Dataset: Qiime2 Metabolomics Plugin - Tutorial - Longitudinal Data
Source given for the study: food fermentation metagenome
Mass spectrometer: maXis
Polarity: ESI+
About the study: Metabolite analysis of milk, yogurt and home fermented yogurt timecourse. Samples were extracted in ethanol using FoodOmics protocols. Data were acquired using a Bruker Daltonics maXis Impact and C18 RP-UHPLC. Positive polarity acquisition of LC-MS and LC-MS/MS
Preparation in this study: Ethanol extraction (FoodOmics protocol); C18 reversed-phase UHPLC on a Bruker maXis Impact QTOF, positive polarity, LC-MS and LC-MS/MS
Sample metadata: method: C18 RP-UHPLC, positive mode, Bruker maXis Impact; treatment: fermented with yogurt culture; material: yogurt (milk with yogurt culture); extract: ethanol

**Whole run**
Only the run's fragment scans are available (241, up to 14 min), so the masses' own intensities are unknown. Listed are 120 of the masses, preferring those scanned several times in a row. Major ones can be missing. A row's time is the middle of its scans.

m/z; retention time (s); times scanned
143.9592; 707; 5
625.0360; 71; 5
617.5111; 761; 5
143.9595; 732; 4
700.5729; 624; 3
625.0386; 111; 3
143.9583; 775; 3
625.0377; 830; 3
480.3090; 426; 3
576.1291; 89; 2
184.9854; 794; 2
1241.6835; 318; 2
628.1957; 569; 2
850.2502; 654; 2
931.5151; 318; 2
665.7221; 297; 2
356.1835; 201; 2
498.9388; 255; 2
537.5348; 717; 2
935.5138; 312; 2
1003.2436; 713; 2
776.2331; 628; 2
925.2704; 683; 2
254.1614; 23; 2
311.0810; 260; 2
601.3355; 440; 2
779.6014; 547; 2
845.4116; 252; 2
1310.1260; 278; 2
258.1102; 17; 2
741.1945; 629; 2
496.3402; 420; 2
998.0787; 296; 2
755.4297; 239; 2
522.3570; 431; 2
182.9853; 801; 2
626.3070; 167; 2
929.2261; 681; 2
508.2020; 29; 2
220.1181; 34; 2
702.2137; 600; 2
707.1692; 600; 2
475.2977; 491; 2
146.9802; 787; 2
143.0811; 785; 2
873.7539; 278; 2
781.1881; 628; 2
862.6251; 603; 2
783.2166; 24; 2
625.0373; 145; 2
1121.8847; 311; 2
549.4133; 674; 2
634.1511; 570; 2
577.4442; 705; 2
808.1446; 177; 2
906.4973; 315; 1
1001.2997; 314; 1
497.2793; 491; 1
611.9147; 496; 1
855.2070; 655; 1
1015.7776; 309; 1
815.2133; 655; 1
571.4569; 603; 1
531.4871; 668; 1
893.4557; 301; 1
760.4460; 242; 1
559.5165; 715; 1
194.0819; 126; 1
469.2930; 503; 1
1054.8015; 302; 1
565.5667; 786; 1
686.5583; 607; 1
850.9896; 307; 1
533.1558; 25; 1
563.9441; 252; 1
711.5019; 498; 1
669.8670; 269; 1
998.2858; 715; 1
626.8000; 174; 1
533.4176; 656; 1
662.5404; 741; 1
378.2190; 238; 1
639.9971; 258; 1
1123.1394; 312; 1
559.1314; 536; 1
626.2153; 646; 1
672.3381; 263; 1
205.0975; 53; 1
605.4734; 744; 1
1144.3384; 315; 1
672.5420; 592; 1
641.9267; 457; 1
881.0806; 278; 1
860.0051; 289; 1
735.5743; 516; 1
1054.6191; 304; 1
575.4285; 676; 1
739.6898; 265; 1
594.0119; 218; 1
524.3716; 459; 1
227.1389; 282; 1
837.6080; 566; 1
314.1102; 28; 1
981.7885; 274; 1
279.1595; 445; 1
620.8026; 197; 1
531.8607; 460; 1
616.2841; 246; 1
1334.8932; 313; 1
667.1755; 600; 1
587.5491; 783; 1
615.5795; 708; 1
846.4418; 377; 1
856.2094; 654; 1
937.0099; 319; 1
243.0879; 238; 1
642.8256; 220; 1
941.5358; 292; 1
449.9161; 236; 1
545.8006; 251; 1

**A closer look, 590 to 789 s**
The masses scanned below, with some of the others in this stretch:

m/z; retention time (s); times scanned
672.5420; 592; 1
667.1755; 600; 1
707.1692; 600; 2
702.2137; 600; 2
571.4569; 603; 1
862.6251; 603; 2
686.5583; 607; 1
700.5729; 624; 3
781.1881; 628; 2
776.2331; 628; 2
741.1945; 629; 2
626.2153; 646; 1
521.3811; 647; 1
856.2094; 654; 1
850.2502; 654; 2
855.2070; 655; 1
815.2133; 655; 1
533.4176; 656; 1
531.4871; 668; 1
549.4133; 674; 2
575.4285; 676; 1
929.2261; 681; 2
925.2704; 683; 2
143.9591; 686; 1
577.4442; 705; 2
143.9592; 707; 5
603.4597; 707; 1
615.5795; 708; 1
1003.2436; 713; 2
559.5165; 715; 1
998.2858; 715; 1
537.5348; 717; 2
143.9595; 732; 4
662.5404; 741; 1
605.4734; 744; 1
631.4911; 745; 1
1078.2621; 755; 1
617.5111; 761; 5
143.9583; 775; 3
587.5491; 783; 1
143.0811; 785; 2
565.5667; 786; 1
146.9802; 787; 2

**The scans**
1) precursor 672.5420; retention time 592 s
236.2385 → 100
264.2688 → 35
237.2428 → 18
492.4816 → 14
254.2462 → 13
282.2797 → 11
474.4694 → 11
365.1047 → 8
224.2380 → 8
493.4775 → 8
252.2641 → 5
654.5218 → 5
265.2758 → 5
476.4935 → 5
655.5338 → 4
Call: Fragments are those of a hexosylceramide. Mass fits HexCer 32:1;O2, C38H73NO8, as [M+H]+.
Peak formulas, by exact mass: 493.4775 C36H61+; 282.2797 C18H36NO+; 264.2688 C18H34N+; 236.2385 C16H30N+; 224.2380 C15H30N+

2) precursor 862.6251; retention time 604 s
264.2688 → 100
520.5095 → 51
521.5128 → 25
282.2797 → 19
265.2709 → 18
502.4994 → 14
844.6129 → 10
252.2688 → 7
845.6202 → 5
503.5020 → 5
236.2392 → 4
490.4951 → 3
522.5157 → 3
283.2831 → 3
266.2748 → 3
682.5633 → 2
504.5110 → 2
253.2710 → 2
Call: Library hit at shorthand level: Hex2Cer 18:1;O2/16:0 | C46H87NO13 | [M+H]+.
Peak formulas, by exact mass: 844.6129 C46H86NO12+; 682.5633 C40H76NO7+; 520.5095 C34H66NO2+; 502.4994 C34H64NO+; 282.2797 C18H36NO+; 264.2688 C18H34N+; 252.2688 C17H34N+

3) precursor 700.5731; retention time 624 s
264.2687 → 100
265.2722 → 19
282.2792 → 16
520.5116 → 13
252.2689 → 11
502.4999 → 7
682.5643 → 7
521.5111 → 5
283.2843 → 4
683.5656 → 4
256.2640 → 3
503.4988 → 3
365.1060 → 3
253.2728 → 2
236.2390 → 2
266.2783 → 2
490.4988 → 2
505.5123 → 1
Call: HexCer 18:1;O2/16:0, C40H77NO8, [M+H]+; hexosylceramide by its class-specific fragments. Double-bond positions are not determined.
Peak formulas, by exact mass: 682.5643 C40H76NO7+; 502.4999 C34H64NO+; 282.2792 C18H36NO+; 264.2687 C18H34N+; 252.2689 C17H34N+

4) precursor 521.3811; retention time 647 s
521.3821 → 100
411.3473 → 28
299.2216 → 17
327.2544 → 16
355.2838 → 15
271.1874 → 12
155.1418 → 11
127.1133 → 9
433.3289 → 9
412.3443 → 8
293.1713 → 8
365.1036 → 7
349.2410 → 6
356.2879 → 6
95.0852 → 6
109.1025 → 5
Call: Ion C29H54NaO6+, likely [M+Na]+ of C29H54O6; structure open.
Peak formulas, by exact mass: 521.3821 C29H54NaO6+ precursor; 433.3289 C25H46NaO4+; 411.3473 C25H47O4+; 355.2838 C21H39O4+; 327.2544 C19H35O4+; 299.2216 C17H31O4+; 271.1874 C13H28NaO4+; 95.0852 C7H11+

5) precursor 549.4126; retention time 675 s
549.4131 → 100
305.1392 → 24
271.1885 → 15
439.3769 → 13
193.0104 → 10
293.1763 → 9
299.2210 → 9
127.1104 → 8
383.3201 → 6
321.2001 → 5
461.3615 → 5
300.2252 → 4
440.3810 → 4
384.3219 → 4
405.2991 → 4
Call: Composition C31H58NaO6+; not identified further.

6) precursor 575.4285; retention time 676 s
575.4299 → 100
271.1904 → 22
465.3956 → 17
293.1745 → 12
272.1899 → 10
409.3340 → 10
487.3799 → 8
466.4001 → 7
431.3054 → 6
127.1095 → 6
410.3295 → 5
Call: Ion C33H60NaO6+, likely [M+Na]+ of C33H60O6; structure open. Likely class: Glycerolipids.
Peak formulas, by exact mass: 575.4299 C33H60NaO6+ precursor; 487.3799 C31H51O4+; 465.3956 C29H53O4+; 293.1745 C17H25O4+; 271.1904 C15H27O4+

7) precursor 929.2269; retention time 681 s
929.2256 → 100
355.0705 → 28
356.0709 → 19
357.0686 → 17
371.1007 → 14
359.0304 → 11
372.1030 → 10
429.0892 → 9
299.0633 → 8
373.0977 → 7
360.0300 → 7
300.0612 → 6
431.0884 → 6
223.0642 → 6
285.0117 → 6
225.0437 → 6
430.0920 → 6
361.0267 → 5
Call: Likely siloxane background ion.

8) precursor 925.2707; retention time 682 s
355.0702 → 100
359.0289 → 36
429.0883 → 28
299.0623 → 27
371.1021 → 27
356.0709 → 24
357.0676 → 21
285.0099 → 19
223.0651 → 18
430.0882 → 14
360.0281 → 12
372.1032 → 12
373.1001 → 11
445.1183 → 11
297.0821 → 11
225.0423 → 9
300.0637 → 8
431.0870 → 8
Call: Likely siloxane background ion.

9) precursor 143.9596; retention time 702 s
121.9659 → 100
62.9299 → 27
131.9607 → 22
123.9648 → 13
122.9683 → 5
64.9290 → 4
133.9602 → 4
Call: Likely inorganic or metal-containing ion.

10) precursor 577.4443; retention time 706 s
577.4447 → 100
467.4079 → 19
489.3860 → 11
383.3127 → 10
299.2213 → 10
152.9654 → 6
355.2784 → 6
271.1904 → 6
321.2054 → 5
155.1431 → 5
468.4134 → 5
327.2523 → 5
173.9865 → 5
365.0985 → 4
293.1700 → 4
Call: Ion C33H62NaO6+, likely [M+Na]+ of C33H62O6; structure open.
Peak formulas, by exact mass: 577.4447 C33H62NaO6+ precursor; 467.4079 C27H56NaO4+; 383.3127 C21H44NaO4+; 327.2523 C19H35O4+; 299.2213 C17H31O4+; 271.1904 C15H27O4+; 155.1431 C10H19O+

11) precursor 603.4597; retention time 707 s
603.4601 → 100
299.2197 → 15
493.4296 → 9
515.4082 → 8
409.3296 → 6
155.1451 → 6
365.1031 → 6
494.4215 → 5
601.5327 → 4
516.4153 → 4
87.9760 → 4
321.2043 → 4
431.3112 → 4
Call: Tentative composition C35H64NaO6+.
Peak formulas, by exact mass: 603.4601 C35H64NaO6+ precursor; 409.3296 C23H46NaO4+; 321.2043 C17H30NaO4+; 299.2197 C15H32NaO4+

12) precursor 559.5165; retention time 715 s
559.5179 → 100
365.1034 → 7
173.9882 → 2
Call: Composition C34H68N2NaO2+; not identified further. This ion alone may not settle the call.

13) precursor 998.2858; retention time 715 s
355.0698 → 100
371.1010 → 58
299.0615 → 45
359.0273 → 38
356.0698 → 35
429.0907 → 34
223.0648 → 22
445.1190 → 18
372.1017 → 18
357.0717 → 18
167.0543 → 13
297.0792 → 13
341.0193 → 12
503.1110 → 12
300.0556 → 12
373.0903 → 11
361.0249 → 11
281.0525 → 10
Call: Likely siloxane background ion.

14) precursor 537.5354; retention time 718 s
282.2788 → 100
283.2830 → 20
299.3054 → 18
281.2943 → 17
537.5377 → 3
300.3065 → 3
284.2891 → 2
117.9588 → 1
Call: [M+H]+ of C34H68N2O2; a weak lead is N-[2-(hexadecanoylamino)ethyl]hexadecanamide, CCCCCCCCCCCCCCCC(=O)NCCNC(=O)CCCCCCCCCCCCCCC or something close to it.
Peak formulas, by exact mass: 537.5377 C34H69N2O2+ precursor; 299.3054 C18H39N2O+; 282.2788 C18H36NO+

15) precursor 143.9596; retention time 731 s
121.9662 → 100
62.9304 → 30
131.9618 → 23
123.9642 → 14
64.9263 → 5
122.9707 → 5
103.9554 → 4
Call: Likely inorganic or metal-containing ion.

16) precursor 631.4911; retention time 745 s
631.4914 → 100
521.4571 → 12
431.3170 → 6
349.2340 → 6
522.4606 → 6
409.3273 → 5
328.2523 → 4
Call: Tentative composition C37H68NaO6+.

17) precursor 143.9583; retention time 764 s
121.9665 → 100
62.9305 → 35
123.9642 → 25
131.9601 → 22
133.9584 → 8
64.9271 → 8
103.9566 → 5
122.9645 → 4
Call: Likely inorganic or metal-containing ion.

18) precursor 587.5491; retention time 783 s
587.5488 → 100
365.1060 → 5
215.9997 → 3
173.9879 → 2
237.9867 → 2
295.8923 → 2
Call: Composition C36H72N2NaO2+; not identified further. This ion alone may not settle the call.

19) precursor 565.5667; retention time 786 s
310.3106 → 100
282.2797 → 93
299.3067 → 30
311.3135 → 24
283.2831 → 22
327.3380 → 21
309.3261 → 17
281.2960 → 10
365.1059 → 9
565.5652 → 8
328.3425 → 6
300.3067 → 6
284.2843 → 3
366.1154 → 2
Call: [M+H]+ of C36H72N2O2; probably N-[2-(hexadecanoylamino)ethyl]octadecanamide, CCCCCCCCCCCCCCCCCC(=O)NCCNC(=O)CCCCCCCCCCCCCCC or a near isomer.
Peak formulas, by exact mass: 565.5652 C36H73N2O2+ precursor; 327.3380 C20H43N2O+; 310.3106 C20H40NO+; 309.3261 C20H41N2+; 299.3067 C18H39N2O+; 282.2797 C18H36NO+; 281.2960 C18H37N2+

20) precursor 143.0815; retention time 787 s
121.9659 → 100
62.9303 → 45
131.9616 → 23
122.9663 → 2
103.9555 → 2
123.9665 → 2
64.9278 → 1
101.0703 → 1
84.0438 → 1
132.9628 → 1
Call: Tentative composition C6H11N2O2+. Some main peaks are unassigned, so the spectrum may be mixed.

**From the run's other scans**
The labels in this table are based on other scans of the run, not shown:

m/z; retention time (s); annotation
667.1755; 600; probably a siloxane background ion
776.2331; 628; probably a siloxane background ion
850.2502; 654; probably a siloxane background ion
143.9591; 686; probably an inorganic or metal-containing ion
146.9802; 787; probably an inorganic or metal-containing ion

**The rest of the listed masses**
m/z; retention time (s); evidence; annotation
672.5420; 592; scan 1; HexCer 32:1;O2, C38H73NO8 [M+H]+
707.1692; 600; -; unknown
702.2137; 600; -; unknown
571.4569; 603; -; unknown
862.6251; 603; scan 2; putatively Hex2Cer 18:1;O2/16:0, C46H87NO13 [M+H]+
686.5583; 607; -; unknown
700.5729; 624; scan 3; HexCer 18:1;O2/16:0, C40H77NO8 [M+H]+
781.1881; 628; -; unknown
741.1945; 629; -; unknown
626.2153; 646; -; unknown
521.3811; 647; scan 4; probably C29H54O6 [M+Na]+
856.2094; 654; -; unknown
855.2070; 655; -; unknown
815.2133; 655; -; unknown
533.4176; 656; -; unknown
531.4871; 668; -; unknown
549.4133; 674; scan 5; probably C31H58NaO6+
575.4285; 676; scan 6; probably C33H60O6 [M+Na]+
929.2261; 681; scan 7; probably a siloxane background ion
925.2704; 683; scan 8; probably a siloxane background ion
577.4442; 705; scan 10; probably C33H62O6 [M+Na]+
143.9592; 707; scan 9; probably an inorganic or metal-containing ion
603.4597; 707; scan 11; tentatively C35H64NaO6+
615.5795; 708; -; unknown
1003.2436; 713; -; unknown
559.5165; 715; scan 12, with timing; probably [M+Na]+ of the molecule that gives 537.5348 (tentatively N-[2-(hexadecanoylamino)ethyl]hexadecanamide or an isomer), usually a lab contaminant
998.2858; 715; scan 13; probably a siloxane background ion
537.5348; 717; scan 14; tentatively N-[2-(hexadecanoylamino)ethyl]hexadecanamide or an isomer, C34H68N2O2 [M+H]+, usually a lab contaminant
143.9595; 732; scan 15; probably an inorganic or metal-containing ion
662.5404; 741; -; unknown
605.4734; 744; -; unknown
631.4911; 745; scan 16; tentatively C37H68NaO6+
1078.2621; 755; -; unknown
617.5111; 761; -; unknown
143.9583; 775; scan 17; probably an inorganic or metal-containing ion
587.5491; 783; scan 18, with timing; probably [M+Na]+ of the molecule that gives 565.5667 (likely N-[2-(hexadecanoylamino)ethyl]octadecanamide or an isomer), usually a lab contaminant
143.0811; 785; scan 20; tentatively C6H11N2O2+ (the spectrum may be mixed)
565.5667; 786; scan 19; likely N-[2-(hexadecanoylamino)ethyl]octadecanamide or an isomer, C36H72N2O2 [M+H]+, usually a lab contaminant

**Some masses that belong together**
- At 717 s, 2 masses probably come from one molecule, tentatively N-[2-(hexadecanoylamino)ethyl]hexadecanamide or an isomer (C34H68N2O2), usually a lab contaminant: 537.5348 [M+H]+ and 559.5165 [M+Na]+.
- At 786 s, 2 masses probably come from one molecule, likely N-[2-(hexadecanoylamino)ethyl]octadecanamide or an isomer (C36H72N2O2), usually a lab contaminant: 565.5667 [M+H]+ and 587.5491 [M+Na]+.